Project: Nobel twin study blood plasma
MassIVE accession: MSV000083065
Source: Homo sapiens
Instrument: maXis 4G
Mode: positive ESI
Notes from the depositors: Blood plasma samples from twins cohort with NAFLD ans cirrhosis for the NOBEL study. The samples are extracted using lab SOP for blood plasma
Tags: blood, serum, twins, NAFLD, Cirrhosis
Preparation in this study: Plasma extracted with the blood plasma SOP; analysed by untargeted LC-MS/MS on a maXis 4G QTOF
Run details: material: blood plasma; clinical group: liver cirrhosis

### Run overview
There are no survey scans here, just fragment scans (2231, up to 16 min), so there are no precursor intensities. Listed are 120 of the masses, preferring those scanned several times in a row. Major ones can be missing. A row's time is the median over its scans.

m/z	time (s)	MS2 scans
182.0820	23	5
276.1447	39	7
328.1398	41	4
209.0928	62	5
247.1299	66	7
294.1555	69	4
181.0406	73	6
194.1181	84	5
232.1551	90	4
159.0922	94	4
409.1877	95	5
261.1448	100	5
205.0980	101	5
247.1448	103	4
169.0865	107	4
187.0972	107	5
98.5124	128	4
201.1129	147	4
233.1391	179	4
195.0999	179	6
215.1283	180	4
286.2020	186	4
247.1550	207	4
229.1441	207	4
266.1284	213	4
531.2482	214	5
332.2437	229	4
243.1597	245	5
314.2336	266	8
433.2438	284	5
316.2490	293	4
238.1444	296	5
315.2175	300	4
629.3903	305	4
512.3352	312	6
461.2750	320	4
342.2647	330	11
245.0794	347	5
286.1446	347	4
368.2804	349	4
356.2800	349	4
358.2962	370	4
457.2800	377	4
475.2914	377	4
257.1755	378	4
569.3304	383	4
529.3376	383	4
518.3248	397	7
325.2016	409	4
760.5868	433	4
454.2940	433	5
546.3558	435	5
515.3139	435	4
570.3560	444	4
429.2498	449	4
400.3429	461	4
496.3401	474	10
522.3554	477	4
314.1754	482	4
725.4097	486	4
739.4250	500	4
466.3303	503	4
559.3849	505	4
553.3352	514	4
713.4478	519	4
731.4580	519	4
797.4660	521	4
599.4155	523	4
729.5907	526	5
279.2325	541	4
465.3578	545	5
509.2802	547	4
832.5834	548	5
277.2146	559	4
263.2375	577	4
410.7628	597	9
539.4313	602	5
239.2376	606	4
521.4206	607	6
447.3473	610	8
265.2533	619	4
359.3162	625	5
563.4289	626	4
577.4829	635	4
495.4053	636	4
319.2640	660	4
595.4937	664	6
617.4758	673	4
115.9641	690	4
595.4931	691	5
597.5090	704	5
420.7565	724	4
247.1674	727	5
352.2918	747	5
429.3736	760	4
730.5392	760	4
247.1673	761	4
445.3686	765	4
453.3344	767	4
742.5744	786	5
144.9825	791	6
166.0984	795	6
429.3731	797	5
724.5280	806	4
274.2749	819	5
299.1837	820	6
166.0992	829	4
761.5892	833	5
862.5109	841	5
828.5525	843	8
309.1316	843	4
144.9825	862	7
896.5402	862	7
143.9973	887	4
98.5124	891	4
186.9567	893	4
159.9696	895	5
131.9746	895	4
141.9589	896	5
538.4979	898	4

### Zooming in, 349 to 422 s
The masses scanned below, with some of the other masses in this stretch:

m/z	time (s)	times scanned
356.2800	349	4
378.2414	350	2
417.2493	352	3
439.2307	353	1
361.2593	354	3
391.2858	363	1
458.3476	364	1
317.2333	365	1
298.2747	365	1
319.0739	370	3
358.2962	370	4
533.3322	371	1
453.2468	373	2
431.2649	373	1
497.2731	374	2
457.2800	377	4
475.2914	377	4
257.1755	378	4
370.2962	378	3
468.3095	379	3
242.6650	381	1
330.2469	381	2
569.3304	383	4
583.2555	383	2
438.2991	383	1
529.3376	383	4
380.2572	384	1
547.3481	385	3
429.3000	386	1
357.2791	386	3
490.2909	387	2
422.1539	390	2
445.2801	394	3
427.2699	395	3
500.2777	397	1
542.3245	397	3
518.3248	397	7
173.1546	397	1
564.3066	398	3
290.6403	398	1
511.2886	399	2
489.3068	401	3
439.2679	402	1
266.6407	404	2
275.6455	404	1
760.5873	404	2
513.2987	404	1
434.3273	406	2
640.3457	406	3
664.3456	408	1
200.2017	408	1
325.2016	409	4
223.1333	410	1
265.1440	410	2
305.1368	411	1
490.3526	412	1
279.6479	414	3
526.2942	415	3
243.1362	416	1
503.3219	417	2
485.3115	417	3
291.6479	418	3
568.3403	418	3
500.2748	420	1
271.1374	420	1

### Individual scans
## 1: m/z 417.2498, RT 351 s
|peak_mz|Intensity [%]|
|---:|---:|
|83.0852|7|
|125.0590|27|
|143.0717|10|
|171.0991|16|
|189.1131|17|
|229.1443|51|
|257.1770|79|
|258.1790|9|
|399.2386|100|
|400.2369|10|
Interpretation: Ion C21H37O8+, likely [M+H]+ of C21H36O8; structure open.
Candidates for C21H36O8 [M+H]+, with the chance of each:
- CC(C)(COC(=O)CCCCCCCC(=O)O)COC(=O)CCCCCC(=O)O (in silico): 0.18
- something else: 0.82
Fragment ions:
- 83.0852 = C6H11+
- 189.1131 = C9H17O4+
- 229.1443 = C12H21O4+
- 257.1770 = C14H25O4+
- 399.2386 = C21H35O7+

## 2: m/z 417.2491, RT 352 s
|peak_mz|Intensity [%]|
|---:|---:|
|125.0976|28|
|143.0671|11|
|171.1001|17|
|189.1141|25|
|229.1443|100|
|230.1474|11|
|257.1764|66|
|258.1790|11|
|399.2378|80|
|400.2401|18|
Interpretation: Best ion formula, uncertain: C21H37O8+.
Candidates for C21H36O8 [M+H]+, with the chance of each:
- 9-[2-(8-carboxyoctanoyloxy)propoxy]-9-oxononanoic acid, CC(COC(=O)CCCCCCCC(=O)O)OC(=O)CCCCCCCC(=O)O: 0.05
- something else: 0.95
Fragment ions:
- 229.1443 = C12H21O4+
- 257.1764 = C14H25O4+
- 399.2378 = C21H35O7+

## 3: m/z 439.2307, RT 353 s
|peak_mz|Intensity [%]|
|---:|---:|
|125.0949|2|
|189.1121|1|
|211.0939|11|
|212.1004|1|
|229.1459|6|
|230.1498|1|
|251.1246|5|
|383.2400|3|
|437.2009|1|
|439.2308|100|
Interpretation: Appears at about the same time as scan 1, and the two masses fit one molecule, C21H36O8, as [M+H]+ there and [M+Na]+ here. That would make the ion C21H36NaO8+.
Candidates for C21H36O8 [M+Na]+, with the chance of each:
- 9-[2-(8-carboxyoctanoyloxy)propoxy]-9-oxononanoic acid, CC(COC(=O)CCCCCCCC(=O)O)OC(=O)CCCCCCCC(=O)O: 0.50
- O=C(O)CCCCCCCC(=O)OCCCOC(=O)CCCCCCCC(=O)O (in silico): 0.03
- something else: 0.47
Fragment ions:
- 125.0949 = C6H14NaO+
- 189.1121 = C9H17O4+
- 211.0939 = C9H16NaO4+
- 251.1246 = C12H20NaO4+
- 383.2400 = C19H36NaO6+
- 439.2308 = precursor

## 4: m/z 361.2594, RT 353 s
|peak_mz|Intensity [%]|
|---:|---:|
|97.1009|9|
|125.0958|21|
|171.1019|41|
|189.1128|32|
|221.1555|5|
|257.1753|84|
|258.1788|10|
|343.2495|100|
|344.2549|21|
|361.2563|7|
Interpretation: Ion C19H37O6+, likely [M+H]+ of C19H36O6; structure open. Class: Fatty Acyls.
Candidates for C19H36O6 [M+H]+, with the chance of each:
- CC(C)(CO)COC(=O)CCCCCCCC(=O)OCC(C)(C)CO (in silico): 0.08
- bis(5-hydroxypentyl) nonanedioate, O=C(CCCCCCCC(=O)OCCCCCO)OCCCCCO: 0.07
- something else: 0.85
Fragment ions:
- 97.1009 = C7H13+
- 125.0958 = C8H13O+
- 171.1019 = C9H15O3+
- 189.1128 = C9H17O4+
- 257.1753 = C14H25O4+
- 343.2495 = C19H35O5+
- 361.2563 = precursor

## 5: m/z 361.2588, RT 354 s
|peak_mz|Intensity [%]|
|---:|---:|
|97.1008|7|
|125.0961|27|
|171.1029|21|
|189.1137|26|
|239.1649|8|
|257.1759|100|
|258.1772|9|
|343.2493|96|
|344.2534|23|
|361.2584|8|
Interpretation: Ion C19H37O6+, likely [M+H]+ of C19H36O6; structure open. Class: Fatty Acyls.
Candidates for C19H36O6 [M+H]+, with the chance of each:
- CC(C)(CO)COC(=O)CCCCCCCC(=O)OCC(C)(C)CO (in silico): 0.08
- bis(5-hydroxypentyl) nonanedioate, O=C(CCCCCCCC(=O)OCCCCCO)OCCCCCO: 0.07
- something else: 0.85
Fragment ions:
- 97.1008 = C7H13+
- 125.0961 = C8H13O+
- 171.1029 = C9H15O3+
- 189.1137 = C9H17O4+
- 257.1759 = C14H25O4+
- 343.2493 = C19H35O5+
- 361.2584 = precursor

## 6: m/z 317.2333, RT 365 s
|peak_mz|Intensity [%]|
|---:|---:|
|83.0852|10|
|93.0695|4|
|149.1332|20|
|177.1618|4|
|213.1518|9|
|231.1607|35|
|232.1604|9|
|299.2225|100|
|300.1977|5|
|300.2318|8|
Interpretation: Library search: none. Formula candidates: C17H33O5+, score 0.83; C18H29N4O+, score 0.15. The first would be C17H32O5 as [M+H]+. If C17H33O5+: peaks explained: 299.2225 C17H31O4+, 231.1607 C12H23O4+, 149.1332 C11H17+, 93.0695 C7H9+, 83.0852 C6H11+. Losses from the precursor: H2O to 299.2225.

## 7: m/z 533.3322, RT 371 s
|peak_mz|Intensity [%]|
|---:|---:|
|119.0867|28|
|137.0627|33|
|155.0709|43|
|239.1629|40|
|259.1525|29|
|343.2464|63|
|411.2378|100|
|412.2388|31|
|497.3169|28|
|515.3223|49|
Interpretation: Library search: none. No confident formula. Losses from the precursor: H2O to 515.3223. Small ions: 155.0709 C8H11O3+, 119.0867 C9H11+.

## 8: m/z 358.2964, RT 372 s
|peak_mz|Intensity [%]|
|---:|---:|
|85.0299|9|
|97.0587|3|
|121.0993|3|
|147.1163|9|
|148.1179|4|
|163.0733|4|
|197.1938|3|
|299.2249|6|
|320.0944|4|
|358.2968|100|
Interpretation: Best ion formula, uncertain: C20H40NO4+. This scan alone may not settle the call.

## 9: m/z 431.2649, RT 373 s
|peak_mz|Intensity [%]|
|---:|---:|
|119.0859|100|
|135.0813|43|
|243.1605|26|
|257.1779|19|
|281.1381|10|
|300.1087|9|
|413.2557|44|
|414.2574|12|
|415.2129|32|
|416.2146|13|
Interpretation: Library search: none. Formula candidates: C23H35N4O4+, score 0.10. Losses from the precursor: H2O to 413.2557. Small ions: 135.0813 C9H11O+, 119.0859 C9H11+.

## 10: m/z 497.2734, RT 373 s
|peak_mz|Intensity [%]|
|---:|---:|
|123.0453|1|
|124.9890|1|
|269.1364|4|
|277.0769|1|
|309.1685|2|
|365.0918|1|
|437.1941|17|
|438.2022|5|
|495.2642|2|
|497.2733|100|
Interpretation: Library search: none. No confident formula. Losses from the precursor: C3H9N to 438.2022. Small ions: 123.0453 C7H7O2+.

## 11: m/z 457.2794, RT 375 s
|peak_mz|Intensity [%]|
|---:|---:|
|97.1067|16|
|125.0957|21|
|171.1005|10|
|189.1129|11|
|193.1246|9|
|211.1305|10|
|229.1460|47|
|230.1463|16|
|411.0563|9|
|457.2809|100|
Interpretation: Possibly a dimer of the ion at 229.1460. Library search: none. No confident formula.

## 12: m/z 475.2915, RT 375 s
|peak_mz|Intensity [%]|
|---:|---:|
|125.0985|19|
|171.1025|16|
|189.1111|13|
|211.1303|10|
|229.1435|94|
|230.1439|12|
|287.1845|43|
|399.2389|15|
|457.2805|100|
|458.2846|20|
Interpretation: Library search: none. No confident formula. Losses from the precursor: H2O to 457.2805. Small ions: 171.1025 C9H15O3+.

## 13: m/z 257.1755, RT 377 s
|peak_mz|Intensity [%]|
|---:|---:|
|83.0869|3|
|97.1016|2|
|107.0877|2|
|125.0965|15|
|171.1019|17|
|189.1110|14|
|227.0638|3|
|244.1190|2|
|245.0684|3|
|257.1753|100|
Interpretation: Best ion formula, uncertain: C14H25O4+.
Candidates for C14H24O4 [M+H]+, with the chance of each:
- COC(C)CCOC(=O)C1CC2OC2(C)CC1C: 0.07
- COCCCCOC(=O)C1CC2OC2(C)CC1C: 0.05
- something else: 0.88
Fragment ions:
- 97.1016 = C7H13+
- 125.0965 = C8H13O+
- 171.1019 = C9H15O3+
- 257.1753 = precursor

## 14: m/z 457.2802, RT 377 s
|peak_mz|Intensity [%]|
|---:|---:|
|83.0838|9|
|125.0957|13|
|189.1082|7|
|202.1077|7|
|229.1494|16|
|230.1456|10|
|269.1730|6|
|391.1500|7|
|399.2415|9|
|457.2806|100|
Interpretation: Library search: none. No confident formula.

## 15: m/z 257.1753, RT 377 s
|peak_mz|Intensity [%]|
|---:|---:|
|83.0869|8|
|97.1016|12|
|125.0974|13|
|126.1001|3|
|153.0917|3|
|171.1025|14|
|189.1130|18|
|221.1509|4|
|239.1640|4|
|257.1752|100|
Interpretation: Ion formula C14H25O4+; adduct and structure open.
Candidates for C14H24O4 [M+H]+, with the chance of each:
- 1,7-dioxacyclohexadecane-8,16-dione, O=C1CCCCCCCC(=O)OCCCCCO1: 0.06
- 3,3-dimethyl-1,5-dioxacyclotetradecane-6,14-dione, CC1(C)COC(=O)CCCCCCCC(=O)OC1: 0.06
- something else: 0.88
Fragment ions:
- 97.1016 = C7H13+
- 125.0974 = C8H13O+
- 153.0917 = C9H13O2+
- 171.1025 = C9H15O3+
- 189.1130 = C9H17O4+
- 239.1640 = C14H23O3+
- 257.1752 = precursor

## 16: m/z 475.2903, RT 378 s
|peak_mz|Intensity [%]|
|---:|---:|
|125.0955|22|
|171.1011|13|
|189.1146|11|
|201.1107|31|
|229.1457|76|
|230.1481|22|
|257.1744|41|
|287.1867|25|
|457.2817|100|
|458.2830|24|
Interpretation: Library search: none. Formula candidates: C23H40N4NaO5+, score 0.19. Losses from the precursor: H2O to 457.2817.

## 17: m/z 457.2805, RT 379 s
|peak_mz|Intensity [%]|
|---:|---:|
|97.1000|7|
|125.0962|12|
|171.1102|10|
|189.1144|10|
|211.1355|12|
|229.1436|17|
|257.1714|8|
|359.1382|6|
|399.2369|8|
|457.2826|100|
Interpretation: Possibly a dimer of the ion at 229.1436. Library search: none. No confident formula.

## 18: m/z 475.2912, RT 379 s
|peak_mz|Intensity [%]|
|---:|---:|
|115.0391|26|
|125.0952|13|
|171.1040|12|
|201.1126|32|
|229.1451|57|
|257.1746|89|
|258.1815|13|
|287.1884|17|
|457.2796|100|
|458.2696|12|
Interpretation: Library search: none. Formula candidates: C25H39N4O5+, score 0.18. Losses from the precursor: H2O to 457.2796. Small ions: 115.0391 C5H7O3+.

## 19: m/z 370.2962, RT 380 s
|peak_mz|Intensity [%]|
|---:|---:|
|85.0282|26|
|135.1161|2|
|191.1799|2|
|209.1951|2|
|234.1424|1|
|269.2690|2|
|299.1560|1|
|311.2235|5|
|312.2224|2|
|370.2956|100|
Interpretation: Ion formula C21H40NO4+; adduct and structure open. This scan alone may not settle the call.
Fragment ions:
- 85.0282 = C4H5O2+
- 191.1799 = C14H23+
- 311.2235 = C18H31O4+
- 370.2956 = precursor

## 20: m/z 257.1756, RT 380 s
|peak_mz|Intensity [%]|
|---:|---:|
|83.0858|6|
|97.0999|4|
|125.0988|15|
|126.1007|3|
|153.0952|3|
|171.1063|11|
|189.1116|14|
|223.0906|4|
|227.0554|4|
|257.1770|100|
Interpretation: Best ion formula, uncertain: C14H25O4+.

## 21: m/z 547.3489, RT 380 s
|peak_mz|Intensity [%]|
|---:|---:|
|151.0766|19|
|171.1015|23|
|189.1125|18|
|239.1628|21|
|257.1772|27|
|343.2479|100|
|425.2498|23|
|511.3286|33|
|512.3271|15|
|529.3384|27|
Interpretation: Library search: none. Formula candidates: C29H47N4O6+, score 0.22. Losses from the precursor: H2O to 529.3384, 2 H2O to 511.3286. Small ions: 151.0766 C9H11O2+.

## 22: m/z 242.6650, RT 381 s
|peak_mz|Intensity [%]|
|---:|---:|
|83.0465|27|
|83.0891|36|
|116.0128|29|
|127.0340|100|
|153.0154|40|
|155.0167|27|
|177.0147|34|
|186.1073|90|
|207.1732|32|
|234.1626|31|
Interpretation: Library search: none. No confident formula.

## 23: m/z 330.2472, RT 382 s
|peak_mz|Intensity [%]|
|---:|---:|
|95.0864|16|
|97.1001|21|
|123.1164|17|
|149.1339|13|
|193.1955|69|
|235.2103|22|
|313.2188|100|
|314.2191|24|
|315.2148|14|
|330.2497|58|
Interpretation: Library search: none. Formula candidates: C18H36NO2S+, score 0.28. Small ions: 123.1164 C9H15+, 95.0864 C7H11+.

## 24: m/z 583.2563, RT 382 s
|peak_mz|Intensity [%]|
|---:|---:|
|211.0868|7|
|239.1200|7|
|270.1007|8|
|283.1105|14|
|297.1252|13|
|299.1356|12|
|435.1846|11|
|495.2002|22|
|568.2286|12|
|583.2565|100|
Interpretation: Best ion formula, uncertain: C33H35N4O6+. Class: Tetrapyrroles and derivatives.
Candidates for C33H34N4O6 [M+H]+, with the chance of each:
- C=Cc1c(C=C2NC(=O)C(CCC(=O)O)=C2C)[nH]c(C=c2[nH]c(=CC3=NC(=O)C(CCC(=O)O)=C3C)c(C)c2C=C)c1C: 0.08
- C=Cc1c(O)[nH]c(=C=c2[nH]c(=Cc3[nH]c(C=c4[nH]c(O)c(C=C)c4=C)c(C)c3CCC(=O)O)c(CCC(=O)O)c2C)c1=C: 0.04
- C=C=c1c(C)c(O)[nH]c1=C=c1[nH]c(=Cc2[nH]c(C=c3[nH]c(O)c(C)c3=C=C)c(CCC(=O)O)c2C)c(C)c1CCC(=O)O: 0.04
- C=C=c1c(C)c(O)[nH]c1=C=c1[nH]c(=Cc2[nH]c(C=c3[nH]c(O)c(C)c3=C=C)c(C)c2CCC(=O)O)c(CCC(=O)O)c1C: 0.04
- something else: 0.80
Fragment ions:
- 211.0868 = C13H11N2O+
- 239.1200 = C15H15N2O+
- 270.1007 = C15H14N2O3+•
- 283.1105 = C19H13N3+•
- 297.1252 = C17H17N2O3+
- 299.1356 = C12H19N4O5+
- 583.2565 = precursor

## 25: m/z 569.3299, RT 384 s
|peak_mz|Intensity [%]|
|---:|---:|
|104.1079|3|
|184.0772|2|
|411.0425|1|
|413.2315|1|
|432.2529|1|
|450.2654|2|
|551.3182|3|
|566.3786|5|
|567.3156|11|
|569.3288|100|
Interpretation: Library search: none. No confident formula. Losses from the precursor: H2O to 551.3182. Small ions: 104.1079 C5H14NO+. Commonly read as 104.1079 (choline), though other structures fit.

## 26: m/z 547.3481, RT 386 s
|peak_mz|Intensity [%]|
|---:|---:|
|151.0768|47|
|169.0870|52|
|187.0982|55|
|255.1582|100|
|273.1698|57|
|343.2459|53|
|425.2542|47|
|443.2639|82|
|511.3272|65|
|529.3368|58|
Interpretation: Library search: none. No confident formula. Losses from the precursor: H2O to 529.3368, 2 H2O to 511.3272.

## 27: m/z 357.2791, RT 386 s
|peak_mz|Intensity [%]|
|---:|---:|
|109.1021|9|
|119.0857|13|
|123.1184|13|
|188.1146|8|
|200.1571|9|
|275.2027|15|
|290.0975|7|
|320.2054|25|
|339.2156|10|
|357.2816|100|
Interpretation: Best ion formula, uncertain: C24H37O2+.

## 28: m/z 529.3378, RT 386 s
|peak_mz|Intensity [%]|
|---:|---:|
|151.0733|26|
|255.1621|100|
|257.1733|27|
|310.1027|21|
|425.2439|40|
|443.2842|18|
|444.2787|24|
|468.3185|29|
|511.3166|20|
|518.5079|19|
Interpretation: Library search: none. No confident formula.

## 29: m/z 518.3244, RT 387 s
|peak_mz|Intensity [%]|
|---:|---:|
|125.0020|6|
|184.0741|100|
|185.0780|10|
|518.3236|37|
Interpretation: Likely the lipid LPC 18:3 (C26H48NO7P, [M+H]+).
Fragment ions:
- 184.0741 = C5H15NO4P+
- 518.3236 = precursor

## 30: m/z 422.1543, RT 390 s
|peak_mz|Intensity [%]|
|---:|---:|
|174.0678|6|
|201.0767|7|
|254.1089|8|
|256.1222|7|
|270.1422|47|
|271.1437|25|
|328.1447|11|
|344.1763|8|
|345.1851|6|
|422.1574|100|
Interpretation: Best ion formula, uncertain: C20H25FN3O4S+.
Candidates for C20H24FN3O4S [M+H]+, with the chance of each:
- CC(C)c1nc(N(C)S(C)(=O)=O)nc(-c2ccc(F)cc2)c1C=CC1OCCO1: 0.15
- CCOC(=O)C=Cc1c(-c2ccc(F)cc2)nc(N(C)S(C)(=O)=O)nc1C(C)C: 0.06
- something else: 0.79
Fragment ions:
- 174.0678 = C6H9FN3O2+
- 254.1089 = C15H13FN3+
- 271.1437 = C16H19N2O2+
- 328.1447 = C18H19FN3O2+
- 344.1763 = C19H23FN3O2+
- 345.1851 = C19H24FN3O2+•
- 422.1574 = precursor

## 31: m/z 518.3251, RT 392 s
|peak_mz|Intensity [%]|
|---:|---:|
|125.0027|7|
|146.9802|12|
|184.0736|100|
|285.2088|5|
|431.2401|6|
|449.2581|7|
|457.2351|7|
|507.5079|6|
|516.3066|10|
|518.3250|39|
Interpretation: Ion C26H49NO7P+, likely [M+H]+ of C26H48NO7P; structure open. Class: Glycerophospholipids.
Fragment ions:
- 184.0736 = C5H15NO4P+
- 518.3250 = precursor

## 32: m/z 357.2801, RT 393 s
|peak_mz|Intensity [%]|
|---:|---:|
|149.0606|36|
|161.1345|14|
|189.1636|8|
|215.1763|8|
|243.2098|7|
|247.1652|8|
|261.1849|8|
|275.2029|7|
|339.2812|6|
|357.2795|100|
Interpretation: Best ion formula, uncertain: C24H37O2+.
Fragment ions:
- 149.0606 = C9H9O2+
- 189.1636 = C14H21+
- 261.1849 = C17H25O2+
- 275.2029 = C18H27O2+
- 357.2795 = precursor

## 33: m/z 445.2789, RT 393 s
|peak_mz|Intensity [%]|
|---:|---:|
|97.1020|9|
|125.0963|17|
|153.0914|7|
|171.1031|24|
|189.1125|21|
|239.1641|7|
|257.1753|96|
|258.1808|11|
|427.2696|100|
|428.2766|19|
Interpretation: Ion C23H41O8+, likely [M+H]+ of C23H40O8; structure open.
Candidates for C23H40O8 [M+H]+, with the chance of each:
- CC(C)(COC(=O)CCCCCCCC(=O)O)COC(=O)CCCCCCCC(=O)O (in silico): 0.14
- O=C(O)CCCCCCCC(=O)OCCCCCOC(=O)CCCCCCCC(=O)O (in silico): 0.04
- something else: 0.82
Fragment ions:
- 97.1020 = C7H13+
- 125.0963 = C8H13O+
- 153.0914 = C9H13O2+
- 171.1031 = C9H15O3+
- 189.1125 = C9H17O4+
- 239.1641 = C14H23O3+
- 257.1753 = C14H25O4+
- 427.2696 = C23H39O7+
- 428.2766 = C23H40O7+•

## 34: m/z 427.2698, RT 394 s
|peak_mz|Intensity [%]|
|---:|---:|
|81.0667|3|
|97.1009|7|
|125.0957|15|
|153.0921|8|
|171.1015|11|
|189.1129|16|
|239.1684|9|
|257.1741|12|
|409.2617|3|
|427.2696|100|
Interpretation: Appears at about the same time as scan 33, and the two masses fit one molecule, C23H40O8, as [M+H]+ there and [M+H-H2O]+ here. That would make the ion C23H39O7+.
Fragment ions:
- 97.1009 = C7H13+
- 125.0957 = C8H13O+
- 153.0921 = C9H13O2+
- 171.1015 = C9H15O3+
- 189.1129 = C9H17O4+
- 257.1741 = C14H25O4+
- 409.2617 = C23H37O6+
- 427.2696 = precursor

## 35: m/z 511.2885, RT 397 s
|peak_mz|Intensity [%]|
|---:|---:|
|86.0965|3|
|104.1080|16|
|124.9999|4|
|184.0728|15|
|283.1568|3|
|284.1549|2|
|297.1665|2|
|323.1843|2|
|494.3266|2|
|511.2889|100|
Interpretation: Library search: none. No confident formula. Small ions: 104.1080 C5H14NO+, 86.0965 C5H12N+. Commonly read as 104.1080 (choline), though other structures fit.

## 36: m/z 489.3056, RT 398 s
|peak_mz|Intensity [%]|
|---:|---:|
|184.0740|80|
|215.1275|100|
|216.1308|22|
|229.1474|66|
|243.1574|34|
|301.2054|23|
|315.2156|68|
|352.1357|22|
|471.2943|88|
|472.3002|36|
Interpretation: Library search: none. No confident formula. Losses from the precursor: H2O to 471.2943.

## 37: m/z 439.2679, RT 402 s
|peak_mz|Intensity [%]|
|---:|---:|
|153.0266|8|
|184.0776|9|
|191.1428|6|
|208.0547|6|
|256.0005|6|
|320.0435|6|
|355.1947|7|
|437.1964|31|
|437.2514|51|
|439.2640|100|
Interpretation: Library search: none. No confident formula.

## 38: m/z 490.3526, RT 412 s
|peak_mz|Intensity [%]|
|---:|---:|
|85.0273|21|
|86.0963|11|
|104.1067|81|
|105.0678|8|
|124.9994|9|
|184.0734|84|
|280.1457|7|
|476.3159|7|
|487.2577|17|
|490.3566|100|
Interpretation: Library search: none. No confident formula. Small ions: 104.1067 C5H14NO+, 86.0963 C5H12N+. Commonly read as 104.1067 (choline), though other structures fit.

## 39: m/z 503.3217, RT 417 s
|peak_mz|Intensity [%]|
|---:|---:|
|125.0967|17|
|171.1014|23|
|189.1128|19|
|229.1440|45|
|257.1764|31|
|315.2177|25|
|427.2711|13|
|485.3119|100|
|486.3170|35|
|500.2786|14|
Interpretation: Best ion formula, uncertain: C26H47O9+.
Fragment ions:
- 125.0967 = C8H13O+
- 171.1014 = C9H15O3+
- 189.1128 = C9H17O4+
- 229.1440 = C12H21O4+
- 257.1764 = C14H25O4+
- 315.2177 = C17H31O5+
- 427.2711 = C23H39O7+
- 485.3119 = C26H45O8+

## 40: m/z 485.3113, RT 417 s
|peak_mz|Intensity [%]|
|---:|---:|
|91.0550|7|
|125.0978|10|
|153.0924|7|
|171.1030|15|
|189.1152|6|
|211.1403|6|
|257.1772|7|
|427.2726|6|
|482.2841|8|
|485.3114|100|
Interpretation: Best ion formula, uncertain: C26H45O8+.

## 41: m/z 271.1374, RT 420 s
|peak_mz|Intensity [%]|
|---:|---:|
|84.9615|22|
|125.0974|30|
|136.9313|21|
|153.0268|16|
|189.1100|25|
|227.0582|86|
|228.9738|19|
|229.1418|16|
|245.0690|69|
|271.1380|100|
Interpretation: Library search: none. No confident formula. Small ions: 125.0974 C8H13O+.

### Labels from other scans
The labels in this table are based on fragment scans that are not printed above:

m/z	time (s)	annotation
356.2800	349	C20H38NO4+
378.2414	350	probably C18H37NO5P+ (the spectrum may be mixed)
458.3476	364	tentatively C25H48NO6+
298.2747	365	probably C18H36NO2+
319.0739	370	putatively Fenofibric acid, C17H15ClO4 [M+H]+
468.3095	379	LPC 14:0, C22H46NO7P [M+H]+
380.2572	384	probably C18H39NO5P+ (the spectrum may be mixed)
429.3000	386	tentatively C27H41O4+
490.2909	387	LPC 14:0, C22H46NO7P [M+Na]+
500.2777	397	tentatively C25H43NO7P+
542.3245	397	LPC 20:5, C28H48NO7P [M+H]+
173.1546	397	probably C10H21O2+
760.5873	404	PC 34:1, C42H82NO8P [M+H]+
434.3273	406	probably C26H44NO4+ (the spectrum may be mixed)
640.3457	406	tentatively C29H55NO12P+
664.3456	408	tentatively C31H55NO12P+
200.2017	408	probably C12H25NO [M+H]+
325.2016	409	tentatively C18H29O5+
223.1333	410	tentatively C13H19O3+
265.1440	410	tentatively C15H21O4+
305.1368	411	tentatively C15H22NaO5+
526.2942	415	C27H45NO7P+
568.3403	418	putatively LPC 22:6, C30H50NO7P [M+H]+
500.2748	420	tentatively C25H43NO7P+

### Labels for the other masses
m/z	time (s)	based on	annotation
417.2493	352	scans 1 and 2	probably C21H36O8 [M+H]+
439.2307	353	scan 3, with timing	probably [M+Na]+ of the molecule that gives 417.2493 (C21H36O8)
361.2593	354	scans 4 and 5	probably C19H36O6 [M+H]+
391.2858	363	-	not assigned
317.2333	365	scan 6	not assigned
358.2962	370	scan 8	tentatively C20H40NO4+
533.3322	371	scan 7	not assigned
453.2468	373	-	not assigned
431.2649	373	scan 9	not assigned
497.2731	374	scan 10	not assigned
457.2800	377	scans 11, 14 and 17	not assigned
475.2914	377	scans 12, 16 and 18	not assigned
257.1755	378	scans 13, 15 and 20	tentatively C14H25O4+
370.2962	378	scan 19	probably C21H40NO4+
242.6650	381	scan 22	not assigned
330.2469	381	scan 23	not assigned
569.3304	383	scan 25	not assigned
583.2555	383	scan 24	tentatively C33H35N4O6+
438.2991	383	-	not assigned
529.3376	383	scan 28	not assigned
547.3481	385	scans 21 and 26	not assigned
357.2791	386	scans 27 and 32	tentatively C24H37O2+
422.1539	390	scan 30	tentatively C20H25FN3O4S+
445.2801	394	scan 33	probably C23H40O8 [M+H]+
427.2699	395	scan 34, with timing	probably [M+H-H2O]+ of the molecule that gives 445.2801 (C23H40O8)
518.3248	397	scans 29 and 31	likely LPC 18:3, C26H48NO7P [M+H]+
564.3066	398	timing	probably [M+Na]+ of the molecule that gives 542.3245 (LPC 20:5)
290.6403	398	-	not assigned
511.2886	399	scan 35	not assigned
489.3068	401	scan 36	not assigned
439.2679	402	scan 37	not assigned
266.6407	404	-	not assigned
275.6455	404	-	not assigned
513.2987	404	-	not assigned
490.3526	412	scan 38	not assigned
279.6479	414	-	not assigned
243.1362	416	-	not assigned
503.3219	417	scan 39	tentatively C26H47O9+
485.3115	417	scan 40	tentatively C26H45O8+
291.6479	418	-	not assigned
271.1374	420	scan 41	not assigned

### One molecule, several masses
- At 352 s, 2 masses probably come from one molecule, C21H36O8: 417.2493 [M+H]+ and 439.2307 [M+Na]+.
- At 394 s, 2 masses probably come from one molecule, C23H40O8: 445.2801 [M+H]+ and 427.2699 [M+H-H2O]+.
- At 397 s, 2 masses probably come from one molecule, LPC 20:5 (C28H48NO7P): 542.3245 [M+H]+ and 564.3066 [M+Na]+.